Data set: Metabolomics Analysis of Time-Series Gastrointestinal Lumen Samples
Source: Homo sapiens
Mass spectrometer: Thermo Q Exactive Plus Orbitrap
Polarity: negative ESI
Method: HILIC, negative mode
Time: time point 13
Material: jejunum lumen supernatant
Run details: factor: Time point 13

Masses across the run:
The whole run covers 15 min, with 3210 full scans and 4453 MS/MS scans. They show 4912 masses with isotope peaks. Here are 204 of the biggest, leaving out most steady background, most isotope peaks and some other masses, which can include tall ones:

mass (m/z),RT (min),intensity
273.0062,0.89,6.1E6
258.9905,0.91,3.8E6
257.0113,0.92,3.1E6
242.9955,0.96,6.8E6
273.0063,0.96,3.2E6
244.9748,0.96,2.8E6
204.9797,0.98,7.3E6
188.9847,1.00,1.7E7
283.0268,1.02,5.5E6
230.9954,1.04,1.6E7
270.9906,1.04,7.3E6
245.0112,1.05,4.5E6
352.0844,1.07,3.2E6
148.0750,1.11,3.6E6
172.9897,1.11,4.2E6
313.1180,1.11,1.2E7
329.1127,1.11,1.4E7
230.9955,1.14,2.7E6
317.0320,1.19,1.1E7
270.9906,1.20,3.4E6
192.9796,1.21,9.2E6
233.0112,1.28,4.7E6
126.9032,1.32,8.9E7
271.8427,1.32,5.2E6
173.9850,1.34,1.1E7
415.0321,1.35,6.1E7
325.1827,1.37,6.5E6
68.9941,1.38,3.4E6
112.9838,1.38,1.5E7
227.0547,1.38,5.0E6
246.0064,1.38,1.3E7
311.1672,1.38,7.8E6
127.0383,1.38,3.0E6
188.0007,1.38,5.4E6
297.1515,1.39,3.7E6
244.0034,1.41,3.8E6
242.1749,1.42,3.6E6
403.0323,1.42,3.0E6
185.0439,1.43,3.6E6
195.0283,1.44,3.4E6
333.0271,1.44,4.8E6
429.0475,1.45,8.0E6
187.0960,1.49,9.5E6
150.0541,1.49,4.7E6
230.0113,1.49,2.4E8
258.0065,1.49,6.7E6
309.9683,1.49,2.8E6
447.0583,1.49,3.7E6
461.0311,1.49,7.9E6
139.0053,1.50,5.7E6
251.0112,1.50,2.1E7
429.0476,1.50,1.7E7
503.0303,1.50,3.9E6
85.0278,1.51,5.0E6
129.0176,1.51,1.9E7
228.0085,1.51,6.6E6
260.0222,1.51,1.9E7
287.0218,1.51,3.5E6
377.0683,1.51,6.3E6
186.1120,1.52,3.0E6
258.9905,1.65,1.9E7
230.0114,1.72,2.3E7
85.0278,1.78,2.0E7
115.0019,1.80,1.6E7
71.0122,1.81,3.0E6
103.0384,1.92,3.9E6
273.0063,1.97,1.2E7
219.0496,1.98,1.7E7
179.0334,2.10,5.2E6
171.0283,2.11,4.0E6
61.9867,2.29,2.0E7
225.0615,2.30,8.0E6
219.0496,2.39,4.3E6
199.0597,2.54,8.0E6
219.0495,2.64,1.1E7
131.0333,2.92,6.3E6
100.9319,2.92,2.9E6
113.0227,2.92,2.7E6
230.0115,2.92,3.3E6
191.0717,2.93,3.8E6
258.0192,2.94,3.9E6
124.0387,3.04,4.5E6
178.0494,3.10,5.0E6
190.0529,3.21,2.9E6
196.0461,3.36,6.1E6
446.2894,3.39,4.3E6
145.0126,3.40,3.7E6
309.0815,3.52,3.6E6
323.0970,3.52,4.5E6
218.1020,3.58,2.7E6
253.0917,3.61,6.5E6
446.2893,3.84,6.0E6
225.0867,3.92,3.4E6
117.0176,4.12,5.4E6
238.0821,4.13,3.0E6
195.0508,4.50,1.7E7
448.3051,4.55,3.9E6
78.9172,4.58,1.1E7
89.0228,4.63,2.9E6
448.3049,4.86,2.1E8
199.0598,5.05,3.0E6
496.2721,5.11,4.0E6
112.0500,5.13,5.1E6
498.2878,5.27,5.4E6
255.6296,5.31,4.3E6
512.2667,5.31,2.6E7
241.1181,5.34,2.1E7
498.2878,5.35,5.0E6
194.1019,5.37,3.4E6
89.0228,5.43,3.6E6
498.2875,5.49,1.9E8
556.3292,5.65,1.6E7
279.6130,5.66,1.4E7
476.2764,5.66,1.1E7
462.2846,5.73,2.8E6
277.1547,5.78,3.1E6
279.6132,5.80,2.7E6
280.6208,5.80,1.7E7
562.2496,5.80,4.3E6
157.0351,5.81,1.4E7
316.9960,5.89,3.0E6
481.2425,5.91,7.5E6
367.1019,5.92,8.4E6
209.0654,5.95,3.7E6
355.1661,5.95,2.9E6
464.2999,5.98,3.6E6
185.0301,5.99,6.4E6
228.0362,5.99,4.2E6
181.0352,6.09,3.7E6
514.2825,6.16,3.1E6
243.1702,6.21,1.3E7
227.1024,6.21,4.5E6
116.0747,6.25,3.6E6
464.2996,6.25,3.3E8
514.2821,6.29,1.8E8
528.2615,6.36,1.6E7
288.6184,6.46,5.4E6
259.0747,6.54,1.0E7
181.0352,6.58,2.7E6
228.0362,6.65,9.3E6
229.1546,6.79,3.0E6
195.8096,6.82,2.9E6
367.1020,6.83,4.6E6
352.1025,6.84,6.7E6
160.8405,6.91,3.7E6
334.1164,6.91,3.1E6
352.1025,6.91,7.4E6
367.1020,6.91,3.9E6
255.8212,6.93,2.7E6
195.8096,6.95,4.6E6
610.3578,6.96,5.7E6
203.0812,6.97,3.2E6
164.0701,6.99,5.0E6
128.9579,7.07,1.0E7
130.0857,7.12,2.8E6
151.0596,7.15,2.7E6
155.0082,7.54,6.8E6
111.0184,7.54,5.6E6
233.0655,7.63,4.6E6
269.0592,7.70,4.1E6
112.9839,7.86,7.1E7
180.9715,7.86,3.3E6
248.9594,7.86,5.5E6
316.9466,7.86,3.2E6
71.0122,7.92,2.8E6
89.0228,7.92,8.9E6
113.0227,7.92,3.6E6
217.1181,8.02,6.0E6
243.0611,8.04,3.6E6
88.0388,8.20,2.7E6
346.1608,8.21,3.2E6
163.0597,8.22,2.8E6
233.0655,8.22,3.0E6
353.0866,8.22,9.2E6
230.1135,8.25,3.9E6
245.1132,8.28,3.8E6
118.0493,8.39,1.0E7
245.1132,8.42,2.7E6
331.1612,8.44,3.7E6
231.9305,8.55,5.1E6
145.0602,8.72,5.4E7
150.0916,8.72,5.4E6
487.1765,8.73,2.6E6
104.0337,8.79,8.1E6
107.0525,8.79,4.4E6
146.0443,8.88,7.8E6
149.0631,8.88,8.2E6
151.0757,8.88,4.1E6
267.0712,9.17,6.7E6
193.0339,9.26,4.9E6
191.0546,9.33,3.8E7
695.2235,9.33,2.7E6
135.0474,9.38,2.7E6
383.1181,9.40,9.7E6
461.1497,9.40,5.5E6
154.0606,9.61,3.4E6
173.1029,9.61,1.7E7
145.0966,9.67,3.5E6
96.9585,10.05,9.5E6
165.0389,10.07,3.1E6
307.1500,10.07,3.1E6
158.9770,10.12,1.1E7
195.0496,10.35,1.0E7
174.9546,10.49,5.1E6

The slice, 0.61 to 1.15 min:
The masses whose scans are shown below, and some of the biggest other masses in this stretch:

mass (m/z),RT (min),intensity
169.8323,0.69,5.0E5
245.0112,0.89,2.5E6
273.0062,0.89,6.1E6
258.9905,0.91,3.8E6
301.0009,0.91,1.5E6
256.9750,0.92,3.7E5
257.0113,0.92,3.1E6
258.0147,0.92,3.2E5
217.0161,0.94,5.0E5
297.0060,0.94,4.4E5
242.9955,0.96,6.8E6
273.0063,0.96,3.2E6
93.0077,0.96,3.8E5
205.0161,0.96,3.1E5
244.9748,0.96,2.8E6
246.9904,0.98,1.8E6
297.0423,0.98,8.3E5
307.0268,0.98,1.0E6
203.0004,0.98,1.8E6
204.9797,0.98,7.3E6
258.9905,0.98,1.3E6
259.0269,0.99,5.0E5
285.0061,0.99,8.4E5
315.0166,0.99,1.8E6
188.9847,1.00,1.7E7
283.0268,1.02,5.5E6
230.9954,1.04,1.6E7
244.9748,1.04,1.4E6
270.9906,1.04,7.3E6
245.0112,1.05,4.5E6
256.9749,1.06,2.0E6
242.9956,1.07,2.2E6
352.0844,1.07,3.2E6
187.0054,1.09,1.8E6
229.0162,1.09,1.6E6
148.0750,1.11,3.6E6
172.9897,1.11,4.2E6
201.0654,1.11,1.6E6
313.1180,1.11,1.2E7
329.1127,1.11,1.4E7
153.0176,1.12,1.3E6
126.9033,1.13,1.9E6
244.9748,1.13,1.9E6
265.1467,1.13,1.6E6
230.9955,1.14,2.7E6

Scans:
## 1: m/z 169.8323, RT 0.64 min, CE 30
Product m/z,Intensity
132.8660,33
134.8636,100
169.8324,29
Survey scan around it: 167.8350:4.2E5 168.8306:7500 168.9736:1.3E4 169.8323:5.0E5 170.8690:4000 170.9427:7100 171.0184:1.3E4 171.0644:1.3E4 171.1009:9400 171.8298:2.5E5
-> Likely inorganic or metal-containing ion. A better scan would help confirm this. (p = 0.78)

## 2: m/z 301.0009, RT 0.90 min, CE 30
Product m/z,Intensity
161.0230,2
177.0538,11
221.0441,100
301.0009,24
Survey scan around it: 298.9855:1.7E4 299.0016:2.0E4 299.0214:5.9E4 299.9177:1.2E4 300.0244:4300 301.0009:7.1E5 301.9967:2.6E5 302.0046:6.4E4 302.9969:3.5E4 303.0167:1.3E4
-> C11H9O8S-; most likely C11H10O8S as [M-H]-. No structure assigned. (p = 0.86).
Peak assignments:
- m/z 177.0538 C10H9O3-
- m/z 221.0441 C11H9O5- (SO3 lost)
- m/z 301.0009 precursor

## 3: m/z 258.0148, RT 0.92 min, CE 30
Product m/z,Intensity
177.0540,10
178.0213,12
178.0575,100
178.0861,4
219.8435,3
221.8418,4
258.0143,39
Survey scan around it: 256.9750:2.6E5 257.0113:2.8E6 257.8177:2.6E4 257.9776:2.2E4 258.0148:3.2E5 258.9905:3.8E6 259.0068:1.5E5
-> The ion is C10H9O6S-. The selected precursor is its M+1 isotope peak.

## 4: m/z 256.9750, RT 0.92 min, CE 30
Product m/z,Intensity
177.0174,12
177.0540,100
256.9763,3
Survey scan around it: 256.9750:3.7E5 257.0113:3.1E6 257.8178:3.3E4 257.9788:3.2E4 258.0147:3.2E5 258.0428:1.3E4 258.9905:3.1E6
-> The ion is C9H5O7S-. A better scan would help confirm this. Some main peaks are unassigned, so the spectrum may be mixed. The spectrum may be mixed.

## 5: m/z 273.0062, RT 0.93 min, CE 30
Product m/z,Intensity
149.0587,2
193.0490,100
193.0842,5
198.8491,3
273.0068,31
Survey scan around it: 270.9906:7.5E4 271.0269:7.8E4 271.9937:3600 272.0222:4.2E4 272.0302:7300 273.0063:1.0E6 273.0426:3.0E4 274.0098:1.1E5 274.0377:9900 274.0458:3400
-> C10H9O7S-; most likely C10H10O7S as [M-H]-. No structure assigned. (p = 0.74).
Peak assignments:
- m/z 193.0490 C10H9O4- (SO3 lost)
- m/z 273.0068 precursor

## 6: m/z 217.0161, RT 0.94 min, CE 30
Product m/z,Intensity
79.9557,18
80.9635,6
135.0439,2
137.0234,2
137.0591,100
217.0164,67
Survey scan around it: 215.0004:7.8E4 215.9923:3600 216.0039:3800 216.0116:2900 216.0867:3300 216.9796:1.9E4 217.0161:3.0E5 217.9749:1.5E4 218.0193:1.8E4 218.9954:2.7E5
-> C8H9O5S-; most likely C8H10O5S as [M-H]-. No structure assigned. (p = 0.86). Class: Organic sulfuric acids and derivatives.
Peak assignments:
- m/z 80.9635 HO3S-
- m/z 137.0591 C8H9O2- (SO3 lost)
- m/z 217.0164 precursor
Chance of each structure for C8H10O5S [M-H]-:
- 39% 2-methoxy-4-methylphenol sulfate, COc1cc(C)ccc1OS(=O)(=O)O
- 61% none of these

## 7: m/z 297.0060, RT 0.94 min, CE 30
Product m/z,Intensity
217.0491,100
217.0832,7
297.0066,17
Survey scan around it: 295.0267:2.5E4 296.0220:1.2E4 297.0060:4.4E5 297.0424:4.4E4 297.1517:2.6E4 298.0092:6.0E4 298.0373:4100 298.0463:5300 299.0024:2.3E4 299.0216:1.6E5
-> C12H9O7S-; most likely C12H10O7S as [M-H]-. No structure assigned. (p = 0.99).
Peak assignments:
- m/z 217.0491 C12H9O4- (SO3 lost)
- m/z 297.0066 precursor

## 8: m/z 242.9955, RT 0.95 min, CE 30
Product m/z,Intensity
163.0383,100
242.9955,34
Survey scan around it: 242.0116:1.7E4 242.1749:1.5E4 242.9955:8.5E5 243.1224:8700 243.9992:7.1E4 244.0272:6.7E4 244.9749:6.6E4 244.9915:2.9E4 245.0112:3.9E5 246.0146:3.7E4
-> C9H7O6S-; most likely C9H8O6S as [M-H]-. No structure assigned. A better scan would help confirm this. (p = 0.83).
Peak assignments:
- m/z 163.0383 C9H7O3- (SO3 lost)
- m/z 242.9955 precursor

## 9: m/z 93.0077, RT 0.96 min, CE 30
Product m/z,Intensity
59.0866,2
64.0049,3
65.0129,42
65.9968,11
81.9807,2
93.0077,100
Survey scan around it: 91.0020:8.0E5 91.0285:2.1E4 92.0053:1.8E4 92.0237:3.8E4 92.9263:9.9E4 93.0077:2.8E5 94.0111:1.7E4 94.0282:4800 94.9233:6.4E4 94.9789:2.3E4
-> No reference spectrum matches. No confident formula. Neutral losses: HCN to 65.9968, CO to 65.0129.

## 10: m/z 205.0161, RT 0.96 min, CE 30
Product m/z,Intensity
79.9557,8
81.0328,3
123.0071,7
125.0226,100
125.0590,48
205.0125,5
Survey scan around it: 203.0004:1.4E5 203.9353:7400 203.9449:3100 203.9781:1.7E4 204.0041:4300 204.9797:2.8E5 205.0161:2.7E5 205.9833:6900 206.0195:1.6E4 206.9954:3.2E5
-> The ion is C7H9O5S-. This ion alone may not settle the call. (p = 0.96).
Peak assignments:
- m/z 125.0226 C6H5O3- (CH4O2S lost)
- m/z 125.0590 C7H9O2- (SO3 lost)

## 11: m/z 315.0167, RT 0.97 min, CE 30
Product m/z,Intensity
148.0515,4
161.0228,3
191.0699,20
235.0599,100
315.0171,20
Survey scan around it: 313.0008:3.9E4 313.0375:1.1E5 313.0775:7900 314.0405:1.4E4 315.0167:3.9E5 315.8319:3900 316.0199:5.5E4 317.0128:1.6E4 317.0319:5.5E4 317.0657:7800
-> C12H11O8S-; most likely C12H12O8S as [M-H]-. No structure assigned. (p = 0.98).
Peak assignments:
- m/z 191.0699 C11H11O3-
- m/z 235.0599 C12H11O5- (SO3 lost)
- m/z 315.0171 precursor

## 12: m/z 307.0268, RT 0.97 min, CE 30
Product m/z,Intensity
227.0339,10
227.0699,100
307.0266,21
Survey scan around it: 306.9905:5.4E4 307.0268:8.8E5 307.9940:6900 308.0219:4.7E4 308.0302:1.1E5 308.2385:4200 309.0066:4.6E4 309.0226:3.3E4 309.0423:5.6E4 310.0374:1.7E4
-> C14H11O6S-; most likely C14H12O6S as [M-H]-. No structure assigned. (p = 0.99).
Peak assignments:
- m/z 227.0699 C14H11O3- (SO3 lost)
- m/z 307.0266 precursor
Chance of each structure for C14H12O6S [M-H]-:
- 8% Sulisobenzone, COc1cc(O)c(C(=O)c2ccccc2)cc1S(=O)(=O)O
- 7% COc1ccc(C(=O)c2ccc(OS(=O)(=O)O)cc2)cc1 (in silico)
- 4% Resveratrol 3-sulfate, O=S(=O)(O)Oc1cc(O)cc(C=Cc2ccc(O)cc2)c1
- 81% none of these

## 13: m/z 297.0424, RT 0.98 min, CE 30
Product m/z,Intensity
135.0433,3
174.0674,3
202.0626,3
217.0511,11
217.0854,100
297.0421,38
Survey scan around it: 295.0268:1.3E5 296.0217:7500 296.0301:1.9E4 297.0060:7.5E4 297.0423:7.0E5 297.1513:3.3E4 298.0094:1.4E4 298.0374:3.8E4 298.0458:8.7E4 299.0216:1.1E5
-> C13H13O6S-; most likely C13H14O6S as [M-H]-. No structure assigned. (p = 1.00).
Peak assignments:
- m/z 217.0854 C13H13O3- (SO3 lost)
- m/z 297.0421 precursor

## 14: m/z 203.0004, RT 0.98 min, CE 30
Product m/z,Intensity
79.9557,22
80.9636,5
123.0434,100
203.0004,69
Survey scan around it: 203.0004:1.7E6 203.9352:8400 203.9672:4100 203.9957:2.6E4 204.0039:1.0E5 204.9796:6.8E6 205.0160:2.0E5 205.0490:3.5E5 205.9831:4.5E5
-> C7H7O5S-; most likely C7H8O5S as [M-H]-. No structure assigned. (p = 1.00). Class: Organic sulfuric acids and derivatives.
Peak assignments:
- m/z 80.9636 HO3S-
- m/z 123.0434 C7H7O2- (SO3 lost)
- m/z 203.0004 precursor

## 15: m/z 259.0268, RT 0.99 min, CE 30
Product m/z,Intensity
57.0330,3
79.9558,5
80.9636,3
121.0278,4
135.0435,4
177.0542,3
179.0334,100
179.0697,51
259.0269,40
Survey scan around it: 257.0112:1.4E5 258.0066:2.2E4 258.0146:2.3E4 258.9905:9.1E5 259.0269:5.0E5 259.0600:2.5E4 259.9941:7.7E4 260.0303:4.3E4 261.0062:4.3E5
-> C10H11O6S-; most likely C10H12O6S as [M-H]-. No structure assigned. (p = 0.96).
Peak assignments:
- m/z 121.0278 C7H5O2-
- m/z 135.0435 C8H7O2-
- m/z 179.0334 C9H7O4- (CH4O2S lost)
- m/z 179.0697 C10H11O3- (SO3 lost)
- m/z 259.0269 precursor
Chance of each structure for C10H12O6S [M-H]-:
- 12% CC(=O)CCc1ccc(O)c(OS(=O)(=O)O)c1 (in silico)
- 6% CC(=O)CCc1ccc(OS(=O)(=O)O)c(O)c1 (in silico)
- 82% none of these

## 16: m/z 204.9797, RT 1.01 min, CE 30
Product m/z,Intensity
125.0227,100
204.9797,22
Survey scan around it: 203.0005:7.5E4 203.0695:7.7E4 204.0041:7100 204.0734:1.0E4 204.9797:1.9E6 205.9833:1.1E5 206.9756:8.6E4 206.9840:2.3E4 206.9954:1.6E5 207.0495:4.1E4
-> C6H5O6S-; most likely C6H6O6S as [M-H]-. No structure assigned. (p = 0.93). Class: Organic sulfuric acids and derivatives. A better scan would help confirm this.
Peak assignments:
- m/z 125.0227 C6H5O3- (SO3 lost)
- m/z 204.9797 precursor
Chance of each structure for C6H6O6S [M-H]-:
- 6% Pyrogallol-2-O-sulfate, O=S(=O)(O)Oc1c(O)cccc1O
- 6% 4-hydroxycatechol sulfate, O=S(=O)(O)Oc1cc(O)ccc1O
- 4% Pyrogallol-1-O-sulphate, O=S(=O)(O)Oc1cccc(O)c1O
- 3% (3,4-dihydroxyphenyl) hydrogen sulfate, O=S(=O)(O)Oc1ccc(O)c(O)c1 (in silico)
- 81% none of these

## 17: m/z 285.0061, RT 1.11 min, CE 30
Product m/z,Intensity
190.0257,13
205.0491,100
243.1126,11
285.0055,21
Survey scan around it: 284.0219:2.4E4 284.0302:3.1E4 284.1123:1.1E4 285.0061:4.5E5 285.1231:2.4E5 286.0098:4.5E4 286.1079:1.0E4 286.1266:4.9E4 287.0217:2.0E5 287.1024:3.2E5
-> C11H9O7S-; most likely C11H10O7S as [M-H]-. No structure assigned. (p = 0.99).
Peak assignments:
- m/z 205.0491 C11H9O4- (SO3 lost)
- m/z 285.0055 precursor

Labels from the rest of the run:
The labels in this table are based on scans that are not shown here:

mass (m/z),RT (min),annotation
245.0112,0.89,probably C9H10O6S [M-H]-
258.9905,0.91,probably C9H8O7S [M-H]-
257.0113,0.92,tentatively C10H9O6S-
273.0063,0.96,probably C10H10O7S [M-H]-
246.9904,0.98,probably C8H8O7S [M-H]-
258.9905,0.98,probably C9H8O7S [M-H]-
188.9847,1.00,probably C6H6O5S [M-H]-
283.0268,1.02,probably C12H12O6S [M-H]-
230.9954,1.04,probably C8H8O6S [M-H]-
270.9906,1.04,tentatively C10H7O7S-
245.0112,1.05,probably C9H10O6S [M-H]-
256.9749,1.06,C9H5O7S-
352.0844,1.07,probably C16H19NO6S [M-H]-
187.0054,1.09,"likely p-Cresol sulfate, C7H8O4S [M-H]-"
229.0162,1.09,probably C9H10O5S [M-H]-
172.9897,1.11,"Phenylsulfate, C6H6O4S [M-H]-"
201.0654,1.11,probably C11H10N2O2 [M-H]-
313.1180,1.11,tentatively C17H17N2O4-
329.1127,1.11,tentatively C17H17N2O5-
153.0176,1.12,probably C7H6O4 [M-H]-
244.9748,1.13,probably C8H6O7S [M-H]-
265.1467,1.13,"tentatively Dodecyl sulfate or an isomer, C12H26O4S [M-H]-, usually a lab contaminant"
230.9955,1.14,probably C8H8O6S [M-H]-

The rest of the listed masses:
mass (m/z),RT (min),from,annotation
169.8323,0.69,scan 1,probably an inorganic or metal-containing ion
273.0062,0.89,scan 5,probably C10H10O7S [M-H]-
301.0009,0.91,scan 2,probably C11H10O8S [M-H]-
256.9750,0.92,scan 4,probably C9H5O7S- (the spectrum may be mixed)
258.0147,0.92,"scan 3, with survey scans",probably an isotope peak of 257.0113
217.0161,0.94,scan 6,probably C8H10O5S [M-H]-
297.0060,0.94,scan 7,probably C12H10O7S [M-H]-
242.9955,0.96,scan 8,probably C9H8O6S [M-H]-
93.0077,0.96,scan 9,unassigned
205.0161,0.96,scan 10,probably C7H9O5S-
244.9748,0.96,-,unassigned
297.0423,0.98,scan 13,probably C13H14O6S [M-H]-
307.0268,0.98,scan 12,probably C14H12O6S [M-H]-
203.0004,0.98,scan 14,probably C7H8O5S [M-H]-
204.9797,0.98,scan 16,probably C6H6O6S [M-H]-
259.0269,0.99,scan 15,probably C10H12O6S [M-H]-
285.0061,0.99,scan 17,probably C11H10O7S [M-H]-
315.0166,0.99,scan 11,probably C12H12O8S [M-H]-
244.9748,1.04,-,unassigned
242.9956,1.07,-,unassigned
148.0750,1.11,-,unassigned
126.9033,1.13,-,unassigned